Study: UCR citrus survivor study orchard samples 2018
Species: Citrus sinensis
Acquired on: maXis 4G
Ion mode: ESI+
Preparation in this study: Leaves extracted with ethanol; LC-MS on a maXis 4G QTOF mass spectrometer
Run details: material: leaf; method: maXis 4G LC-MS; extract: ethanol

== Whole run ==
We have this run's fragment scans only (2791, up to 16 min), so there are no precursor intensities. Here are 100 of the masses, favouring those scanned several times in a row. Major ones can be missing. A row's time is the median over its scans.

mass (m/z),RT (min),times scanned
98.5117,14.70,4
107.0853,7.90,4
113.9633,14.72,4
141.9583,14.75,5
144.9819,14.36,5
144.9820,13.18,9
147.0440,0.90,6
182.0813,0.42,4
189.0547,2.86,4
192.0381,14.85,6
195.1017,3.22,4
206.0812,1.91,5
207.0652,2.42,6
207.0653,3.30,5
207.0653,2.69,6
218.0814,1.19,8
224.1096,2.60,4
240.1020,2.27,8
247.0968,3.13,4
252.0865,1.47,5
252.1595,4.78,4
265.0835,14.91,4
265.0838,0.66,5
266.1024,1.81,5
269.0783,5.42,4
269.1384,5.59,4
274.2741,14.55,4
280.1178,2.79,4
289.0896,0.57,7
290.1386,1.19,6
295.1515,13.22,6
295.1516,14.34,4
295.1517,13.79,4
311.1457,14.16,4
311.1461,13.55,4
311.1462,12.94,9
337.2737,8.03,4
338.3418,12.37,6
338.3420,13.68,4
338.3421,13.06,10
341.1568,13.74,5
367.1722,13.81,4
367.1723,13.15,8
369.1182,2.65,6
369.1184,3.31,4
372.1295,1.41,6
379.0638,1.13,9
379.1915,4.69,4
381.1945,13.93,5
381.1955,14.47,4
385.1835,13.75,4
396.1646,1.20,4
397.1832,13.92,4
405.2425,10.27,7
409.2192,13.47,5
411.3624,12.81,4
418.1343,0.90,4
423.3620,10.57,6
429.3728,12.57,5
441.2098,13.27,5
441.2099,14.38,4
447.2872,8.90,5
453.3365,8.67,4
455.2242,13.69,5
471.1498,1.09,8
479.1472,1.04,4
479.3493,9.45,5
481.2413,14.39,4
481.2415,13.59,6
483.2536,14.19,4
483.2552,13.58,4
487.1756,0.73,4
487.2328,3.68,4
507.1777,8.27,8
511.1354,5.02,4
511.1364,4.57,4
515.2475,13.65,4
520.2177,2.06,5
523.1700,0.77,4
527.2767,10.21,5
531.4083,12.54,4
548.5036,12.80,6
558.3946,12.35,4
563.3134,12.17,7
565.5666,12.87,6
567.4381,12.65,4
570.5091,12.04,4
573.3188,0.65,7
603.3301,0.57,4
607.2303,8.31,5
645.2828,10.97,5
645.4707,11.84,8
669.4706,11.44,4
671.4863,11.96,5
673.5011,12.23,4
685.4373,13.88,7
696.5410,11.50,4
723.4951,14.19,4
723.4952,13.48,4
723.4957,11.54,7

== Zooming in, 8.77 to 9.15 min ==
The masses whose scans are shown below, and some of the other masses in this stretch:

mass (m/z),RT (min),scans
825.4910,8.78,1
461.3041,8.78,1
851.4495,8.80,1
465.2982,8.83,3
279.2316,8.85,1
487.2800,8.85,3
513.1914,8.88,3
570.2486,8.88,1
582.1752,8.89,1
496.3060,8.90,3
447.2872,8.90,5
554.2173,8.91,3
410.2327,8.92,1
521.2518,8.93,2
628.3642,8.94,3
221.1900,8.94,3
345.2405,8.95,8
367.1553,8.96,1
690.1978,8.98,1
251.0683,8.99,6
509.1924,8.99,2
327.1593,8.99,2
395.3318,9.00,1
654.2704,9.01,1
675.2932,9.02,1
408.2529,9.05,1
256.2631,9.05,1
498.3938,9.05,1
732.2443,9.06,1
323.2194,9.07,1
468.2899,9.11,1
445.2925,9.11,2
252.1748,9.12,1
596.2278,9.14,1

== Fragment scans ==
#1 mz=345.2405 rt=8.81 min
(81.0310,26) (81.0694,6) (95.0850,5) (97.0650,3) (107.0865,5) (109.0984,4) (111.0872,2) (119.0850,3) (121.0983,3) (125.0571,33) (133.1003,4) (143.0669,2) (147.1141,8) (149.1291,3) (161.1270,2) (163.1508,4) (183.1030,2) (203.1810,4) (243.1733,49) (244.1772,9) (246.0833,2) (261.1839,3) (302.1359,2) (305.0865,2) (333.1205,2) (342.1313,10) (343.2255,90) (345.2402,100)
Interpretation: Likely formula C20H34O3 ([M+Na]+, ion C20H34NaO3+).

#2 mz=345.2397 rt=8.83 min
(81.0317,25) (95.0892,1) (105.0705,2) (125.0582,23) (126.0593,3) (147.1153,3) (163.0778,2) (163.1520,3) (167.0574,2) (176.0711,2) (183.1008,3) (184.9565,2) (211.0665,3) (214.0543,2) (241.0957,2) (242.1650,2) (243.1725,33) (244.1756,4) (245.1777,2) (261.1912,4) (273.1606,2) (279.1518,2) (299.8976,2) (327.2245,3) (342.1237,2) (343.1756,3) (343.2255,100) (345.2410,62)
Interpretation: Best ion formula, uncertain: C20H34NaO3+. This scan alone may not settle the call.

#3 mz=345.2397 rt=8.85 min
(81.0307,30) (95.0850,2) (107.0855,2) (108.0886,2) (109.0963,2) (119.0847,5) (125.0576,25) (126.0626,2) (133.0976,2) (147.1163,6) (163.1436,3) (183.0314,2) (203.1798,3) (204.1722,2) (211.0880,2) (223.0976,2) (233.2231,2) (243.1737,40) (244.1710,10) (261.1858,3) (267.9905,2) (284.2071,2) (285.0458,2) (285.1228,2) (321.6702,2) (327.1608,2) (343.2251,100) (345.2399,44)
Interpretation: Likely formula C20H34O3 ([M+Na]+, ion C20H34NaO3+).

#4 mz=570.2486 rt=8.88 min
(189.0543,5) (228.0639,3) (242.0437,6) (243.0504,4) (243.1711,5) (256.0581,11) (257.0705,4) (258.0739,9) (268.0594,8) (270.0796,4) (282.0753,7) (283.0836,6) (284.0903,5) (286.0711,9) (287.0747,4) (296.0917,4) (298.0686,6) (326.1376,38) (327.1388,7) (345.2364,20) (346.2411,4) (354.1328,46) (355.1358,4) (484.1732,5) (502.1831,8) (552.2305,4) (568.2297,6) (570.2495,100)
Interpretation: Candidate ion formulas, none certain: C26H40N3O9S+ 0.14.

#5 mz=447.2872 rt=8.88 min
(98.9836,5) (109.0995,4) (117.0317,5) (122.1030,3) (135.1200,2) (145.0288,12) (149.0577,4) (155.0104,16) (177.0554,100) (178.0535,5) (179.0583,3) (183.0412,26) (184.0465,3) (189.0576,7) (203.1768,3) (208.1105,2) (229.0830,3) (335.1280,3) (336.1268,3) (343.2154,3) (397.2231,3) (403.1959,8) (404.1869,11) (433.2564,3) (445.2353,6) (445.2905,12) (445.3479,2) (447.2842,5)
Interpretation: Best ion formula, uncertain: C23H44O6P+. This ion alone may not settle the call.

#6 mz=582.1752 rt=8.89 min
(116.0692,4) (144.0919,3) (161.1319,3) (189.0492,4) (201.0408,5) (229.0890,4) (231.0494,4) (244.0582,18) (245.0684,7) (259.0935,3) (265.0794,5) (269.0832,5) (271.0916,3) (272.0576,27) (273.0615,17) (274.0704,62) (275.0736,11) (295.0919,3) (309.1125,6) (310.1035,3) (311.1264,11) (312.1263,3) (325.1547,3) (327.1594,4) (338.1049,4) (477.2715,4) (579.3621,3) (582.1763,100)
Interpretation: Best ion formula, uncertain: C33H28NO9+. Confidence 0.85.
Annotated peaks:
  582.1763 = C33H28NO9+ (precursor)
  311.1264 = C19H19O4+
  309.1125 = C19H17O4+
  274.0704 = C14H12NO5+
  273.0615 = C14H11NO5+•
  245.0684 = C13H11NO4+•
  244.0582 = C10H12O7+•
  231.0494 = C9H11O7+
  161.1319 = C12H17+

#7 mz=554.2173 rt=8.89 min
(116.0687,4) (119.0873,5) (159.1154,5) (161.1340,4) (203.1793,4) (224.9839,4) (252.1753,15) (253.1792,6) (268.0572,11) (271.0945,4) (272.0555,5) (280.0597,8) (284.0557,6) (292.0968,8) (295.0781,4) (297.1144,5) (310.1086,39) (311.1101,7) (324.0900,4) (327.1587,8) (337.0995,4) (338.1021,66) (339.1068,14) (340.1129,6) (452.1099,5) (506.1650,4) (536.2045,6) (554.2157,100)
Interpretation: Candidate ion formulas, none certain: C25H36N3O9S+ 0.21.

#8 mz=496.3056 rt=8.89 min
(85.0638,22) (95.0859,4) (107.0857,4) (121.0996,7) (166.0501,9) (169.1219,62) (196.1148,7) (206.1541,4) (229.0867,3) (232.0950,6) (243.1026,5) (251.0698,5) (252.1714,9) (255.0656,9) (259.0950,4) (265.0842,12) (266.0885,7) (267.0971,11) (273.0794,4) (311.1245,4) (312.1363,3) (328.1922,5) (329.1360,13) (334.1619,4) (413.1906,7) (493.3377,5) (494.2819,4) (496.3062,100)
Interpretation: Low-mass fragments fit 169.1219 C10H17O2+, 107.0857 C8H11+, 95.0859 C7H11+.

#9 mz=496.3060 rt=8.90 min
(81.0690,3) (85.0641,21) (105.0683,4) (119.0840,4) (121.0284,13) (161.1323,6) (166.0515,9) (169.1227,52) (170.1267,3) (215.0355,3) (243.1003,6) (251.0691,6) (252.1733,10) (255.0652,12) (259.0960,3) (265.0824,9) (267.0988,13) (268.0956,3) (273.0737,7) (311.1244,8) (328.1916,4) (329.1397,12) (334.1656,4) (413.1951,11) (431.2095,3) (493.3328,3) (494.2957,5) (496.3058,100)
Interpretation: Low-mass fragments fit 169.1227 C10H17O2+, 161.1323 C12H17+.

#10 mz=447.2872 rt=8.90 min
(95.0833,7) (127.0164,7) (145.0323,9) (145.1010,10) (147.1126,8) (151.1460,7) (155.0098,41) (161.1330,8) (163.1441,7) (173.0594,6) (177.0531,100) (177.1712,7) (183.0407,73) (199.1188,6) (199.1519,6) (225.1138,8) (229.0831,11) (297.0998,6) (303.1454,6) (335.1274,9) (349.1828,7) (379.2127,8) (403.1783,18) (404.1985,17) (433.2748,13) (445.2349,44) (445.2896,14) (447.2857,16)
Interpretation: Best ion formula, uncertain: C25H39N2O5+. This scan alone may not settle the call.

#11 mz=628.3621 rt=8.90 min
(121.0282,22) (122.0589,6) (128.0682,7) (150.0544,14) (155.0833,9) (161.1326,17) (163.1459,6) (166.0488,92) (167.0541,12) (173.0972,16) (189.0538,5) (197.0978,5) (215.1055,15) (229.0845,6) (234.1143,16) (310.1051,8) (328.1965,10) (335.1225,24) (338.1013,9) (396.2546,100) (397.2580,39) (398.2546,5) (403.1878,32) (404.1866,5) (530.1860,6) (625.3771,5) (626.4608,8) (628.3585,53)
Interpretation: Best ion formula, uncertain: C39H50NO6+. Confidence 0.65.
Annotated peaks:
  628.3585 = C39H50NO6+ (precursor)
  404.1866 = C25H26NO4+
  403.1878 = C26H27O4+
  398.2546 = C21H36NO6+
  338.1013 = C19H16NO5+
  229.0845 = C14H13O3+
  215.1055 = C14H15O2+
  189.0538 = C11H9O3+
  166.0488 = C8H8NO3+
  161.1326 = C12H17+
  150.0544 = C8H8NO2+
  122.0589 = C7H8NO+
  121.0282 = C7H5O2+

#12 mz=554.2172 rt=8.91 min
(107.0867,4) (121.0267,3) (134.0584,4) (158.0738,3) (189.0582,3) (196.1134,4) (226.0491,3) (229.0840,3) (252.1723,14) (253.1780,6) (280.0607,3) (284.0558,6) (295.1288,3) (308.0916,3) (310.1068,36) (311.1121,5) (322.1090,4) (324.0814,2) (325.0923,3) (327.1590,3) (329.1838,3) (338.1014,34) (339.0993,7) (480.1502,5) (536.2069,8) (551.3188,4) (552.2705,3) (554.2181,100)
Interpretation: Neutral losses: H2O to 536.2069.

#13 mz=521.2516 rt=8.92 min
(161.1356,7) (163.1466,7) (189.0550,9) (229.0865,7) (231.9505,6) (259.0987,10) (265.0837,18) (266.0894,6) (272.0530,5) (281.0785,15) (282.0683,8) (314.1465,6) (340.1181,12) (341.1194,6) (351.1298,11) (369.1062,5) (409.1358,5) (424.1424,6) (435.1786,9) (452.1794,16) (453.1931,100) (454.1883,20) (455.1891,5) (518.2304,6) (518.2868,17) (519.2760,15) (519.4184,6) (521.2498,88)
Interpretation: Best ion formula, uncertain: C29H38NaO7+. This scan alone may not settle the call.

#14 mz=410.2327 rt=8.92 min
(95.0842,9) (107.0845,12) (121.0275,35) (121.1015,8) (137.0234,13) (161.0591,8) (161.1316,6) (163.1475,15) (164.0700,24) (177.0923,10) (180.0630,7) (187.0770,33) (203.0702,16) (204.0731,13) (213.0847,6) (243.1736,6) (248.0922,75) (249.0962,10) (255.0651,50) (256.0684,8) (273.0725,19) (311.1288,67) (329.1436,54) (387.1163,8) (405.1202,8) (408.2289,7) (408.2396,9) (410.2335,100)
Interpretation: Best ion formula, uncertain: C25H32NO4+. Confidence 0.59.
Annotated peaks:
  410.2335 = C25H32NO4+ (precursor)
  255.0651 = C15H11O4+
  248.0922 = C13H14NO4+
  243.1736 = C17H23O+
  203.0702 = C12H11O3+
  164.0700 = C9H10NO2+
  163.1475 = C12H19+
  161.1316 = C12H17+
  161.0591 = C10H9O2+
  137.0234 = C7H5O3+
  121.1015 = C9H13+
  121.0275 = C7H5O2+
  107.0845 = C8H11+

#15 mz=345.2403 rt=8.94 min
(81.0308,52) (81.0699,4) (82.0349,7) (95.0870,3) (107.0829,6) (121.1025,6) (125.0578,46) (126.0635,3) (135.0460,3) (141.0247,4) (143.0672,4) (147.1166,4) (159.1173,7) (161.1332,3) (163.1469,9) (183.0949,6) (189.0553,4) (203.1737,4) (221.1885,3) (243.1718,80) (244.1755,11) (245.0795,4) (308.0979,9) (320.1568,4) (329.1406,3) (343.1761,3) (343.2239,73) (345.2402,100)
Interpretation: The ion is C20H34NaO3+. Confidence 0.94.
Possible structures for C20H34O3 [M+Na]+ (probability):
  6% CC(C)CC(=O)OC1CC(C)(C)C2CCC3(C)CC12CCC3O
  6% CC(C)CC(=O)OC1CC2(C)OC(C)(C)C1CC1C(C)CCC12
  4% CC1=CCC2(C)CCC(O)(C(C)C)C2C(OC(=O)CC(C)C)C1
  84% other
Annotated peaks:
  345.2402 = C20H34NaO3+ (precursor)
  243.1718 = C15H24NaO+
  163.1469 = C12H19+
  159.1173 = C12H15+
  147.1166 = C11H15+
  143.0672 = C5H12NaO3+
  125.0578 = C5H10NaO2+
  81.0699 = C6H9+
  81.0308 = C3H6NaO+

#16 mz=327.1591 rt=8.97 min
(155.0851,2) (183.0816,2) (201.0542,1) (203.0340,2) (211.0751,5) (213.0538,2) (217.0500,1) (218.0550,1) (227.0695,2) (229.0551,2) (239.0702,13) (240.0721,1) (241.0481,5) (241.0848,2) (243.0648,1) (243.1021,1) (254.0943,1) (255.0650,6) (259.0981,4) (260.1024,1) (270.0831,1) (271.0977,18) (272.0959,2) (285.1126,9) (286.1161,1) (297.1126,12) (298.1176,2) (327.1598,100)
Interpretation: Likely formula C20H22O4 ([M+H]+, ion C20H23O4+). Confidence 0.98.
Possible structures for C20H22O4 [M+H]+ (probability):
  29% Dentatin, C=CC(C)(C)c1c2c(c(OC)c3ccc(=O)oc13)C=CC(C)(C)O2
  17% C=CC(C)(C)c1c(OC)c2c(c3ccc(=O)oc13)OC(C)(C)C=C2
  54% other
Annotated peaks:
  327.1598 = C20H23O4+ (precursor)
  297.1126 = C18H17O4+
  285.1126 = C17H17O4+
  255.0650 = C15H11O4+
  243.1021 = C15H15O3+
  243.0648 = C14H11O4+
  241.0848 = C15H13O3+
  241.0481 = C14H9O4+
  239.0702 = C15H11O3+
  227.0695 = C14H11O3+
  217.0500 = C12H9O4+
  213.0538 = C13H9O3+
  211.0751 = C14H11O2+
  203.0340 = C11H7O4+
  201.0542 = C12H9O3+
  155.0851 = C12H11+

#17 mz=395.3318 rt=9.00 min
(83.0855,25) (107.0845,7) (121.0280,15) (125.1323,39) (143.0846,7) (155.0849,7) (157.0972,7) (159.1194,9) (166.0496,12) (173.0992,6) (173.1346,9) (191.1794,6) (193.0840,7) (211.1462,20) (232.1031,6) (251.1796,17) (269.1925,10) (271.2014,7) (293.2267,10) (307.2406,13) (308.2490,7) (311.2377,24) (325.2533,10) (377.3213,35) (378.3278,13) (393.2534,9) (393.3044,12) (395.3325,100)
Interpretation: Best ion formula, uncertain: C28H43O+. Confidence 0.87. Class: Steroids and steroid derivatives.
Annotated peaks:
  395.3325 = C28H43O+ (precursor)
  378.3278 = C28H42+•
  377.3213 = C28H41+
  325.2533 = C23H33O+
  311.2377 = C22H31O+
  308.2490 = C23H32+•
  307.2406 = C23H31+
  293.2267 = C22H29+
  251.1796 = C19H23+
  191.1794 = C14H23+
  155.0849 = C12H11+
  143.0846 = C11H11+
  125.1323 = C9H17+
  107.0845 = C8H11+
  83.0855 = C6H11+

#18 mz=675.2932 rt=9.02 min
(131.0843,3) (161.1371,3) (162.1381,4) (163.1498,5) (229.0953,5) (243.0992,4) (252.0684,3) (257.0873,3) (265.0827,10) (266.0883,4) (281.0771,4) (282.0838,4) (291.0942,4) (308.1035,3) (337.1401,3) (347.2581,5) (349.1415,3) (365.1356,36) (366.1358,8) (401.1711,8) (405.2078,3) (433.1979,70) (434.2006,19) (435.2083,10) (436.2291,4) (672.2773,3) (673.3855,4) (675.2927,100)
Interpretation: Best ion formula, uncertain: C40H44NaO8+. Confidence 0.53.
Annotated peaks:
  675.2927 = C40H44NaO8+ (precursor)
  433.1979 = C25H30NaO5+
  401.1711 = C24H26NaO4+
  365.1356 = C20H22NaO5+
  347.2581 = C22H35O3+
  337.1401 = C19H22NaO4+
  281.0771 = C15H14NaO4+
  265.0827 = C15H14NaO3+
  243.0992 = C13H16NaO3+

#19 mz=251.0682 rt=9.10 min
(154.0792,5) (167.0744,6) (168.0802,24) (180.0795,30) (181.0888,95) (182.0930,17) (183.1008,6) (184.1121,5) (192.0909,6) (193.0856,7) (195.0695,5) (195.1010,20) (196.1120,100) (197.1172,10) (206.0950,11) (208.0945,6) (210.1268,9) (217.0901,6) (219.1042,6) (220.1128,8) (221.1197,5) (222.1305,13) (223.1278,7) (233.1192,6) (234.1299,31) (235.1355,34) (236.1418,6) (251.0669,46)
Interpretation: Best ion formula, uncertain: C14H12NaO3+. This scan alone may not settle the call. Much of the strong signal is not assigned to this ion.

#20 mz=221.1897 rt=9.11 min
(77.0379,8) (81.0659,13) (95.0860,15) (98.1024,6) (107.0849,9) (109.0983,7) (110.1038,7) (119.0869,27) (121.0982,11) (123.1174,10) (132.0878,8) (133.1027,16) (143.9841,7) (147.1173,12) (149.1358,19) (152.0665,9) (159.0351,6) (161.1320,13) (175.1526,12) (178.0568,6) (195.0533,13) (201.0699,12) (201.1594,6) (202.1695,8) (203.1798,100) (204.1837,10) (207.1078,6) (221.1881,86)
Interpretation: The ion is C15H25O+. Confidence 1.00.
Possible structures for C15H24O [M+H]+ (probability):
  25% b-Caryophyllene oxide, C=C1CCC2OC2(C)CCC2C1CC2(C)C
  75% other
Annotated peaks:
  221.1881 = C15H25O+ (precursor)
  203.1798 = C15H23+
  161.1320 = C12H17+
  147.1173 = C11H15+
  123.1174 = C9H15+
  107.0849 = C8H11+
  95.0860 = C7H11+
  77.0379 = C6H5+

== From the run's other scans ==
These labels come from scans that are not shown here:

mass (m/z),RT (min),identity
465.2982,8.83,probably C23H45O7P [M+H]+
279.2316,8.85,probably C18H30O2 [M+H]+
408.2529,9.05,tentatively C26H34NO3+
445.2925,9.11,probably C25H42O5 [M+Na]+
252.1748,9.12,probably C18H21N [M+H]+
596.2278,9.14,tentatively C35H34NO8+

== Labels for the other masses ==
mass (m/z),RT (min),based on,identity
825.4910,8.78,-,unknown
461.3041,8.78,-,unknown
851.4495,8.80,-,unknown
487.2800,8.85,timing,probably [M+Na]+ of the molecule that gives 465.2982 (C23H45O7P)
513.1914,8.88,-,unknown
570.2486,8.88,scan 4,unknown
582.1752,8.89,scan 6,tentatively C33H28NO9+
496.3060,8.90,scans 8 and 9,unknown
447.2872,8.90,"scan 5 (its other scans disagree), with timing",probably [M+H-H2O]+ of the molecule that gives 465.2982 (C23H45O7P)
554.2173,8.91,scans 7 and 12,unknown
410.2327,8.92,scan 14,tentatively C25H32NO4+
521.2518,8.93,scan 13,tentatively C29H38NaO7+
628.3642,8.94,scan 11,tentatively C39H50NO6+
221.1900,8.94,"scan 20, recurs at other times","C15H25O+ (perhaps background, or a peak's tail)"
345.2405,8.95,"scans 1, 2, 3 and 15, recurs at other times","probably C20H34O3 [M+Na]+ (perhaps background, or a peak's tail)"
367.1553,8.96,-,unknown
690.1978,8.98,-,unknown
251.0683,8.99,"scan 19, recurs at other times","tentatively C14H12NaO3+ (the spectrum may be mixed) (perhaps background, or a peak's tail)"
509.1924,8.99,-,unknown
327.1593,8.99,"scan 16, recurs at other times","probably C20H22O4 [M+H]+ (perhaps background, or a peak's tail)"
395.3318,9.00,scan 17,tentatively C28H43O+
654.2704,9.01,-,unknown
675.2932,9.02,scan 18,tentatively C40H44NaO8+
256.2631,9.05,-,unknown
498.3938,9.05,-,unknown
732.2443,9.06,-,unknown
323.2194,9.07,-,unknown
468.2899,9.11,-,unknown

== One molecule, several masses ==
- At 8.83 min, 3 masses probably come from one molecule, C23H45O7P: 465.2982 [M+H]+, 487.2800 [M+Na]+ and 447.2872 [M+H-H2O]+.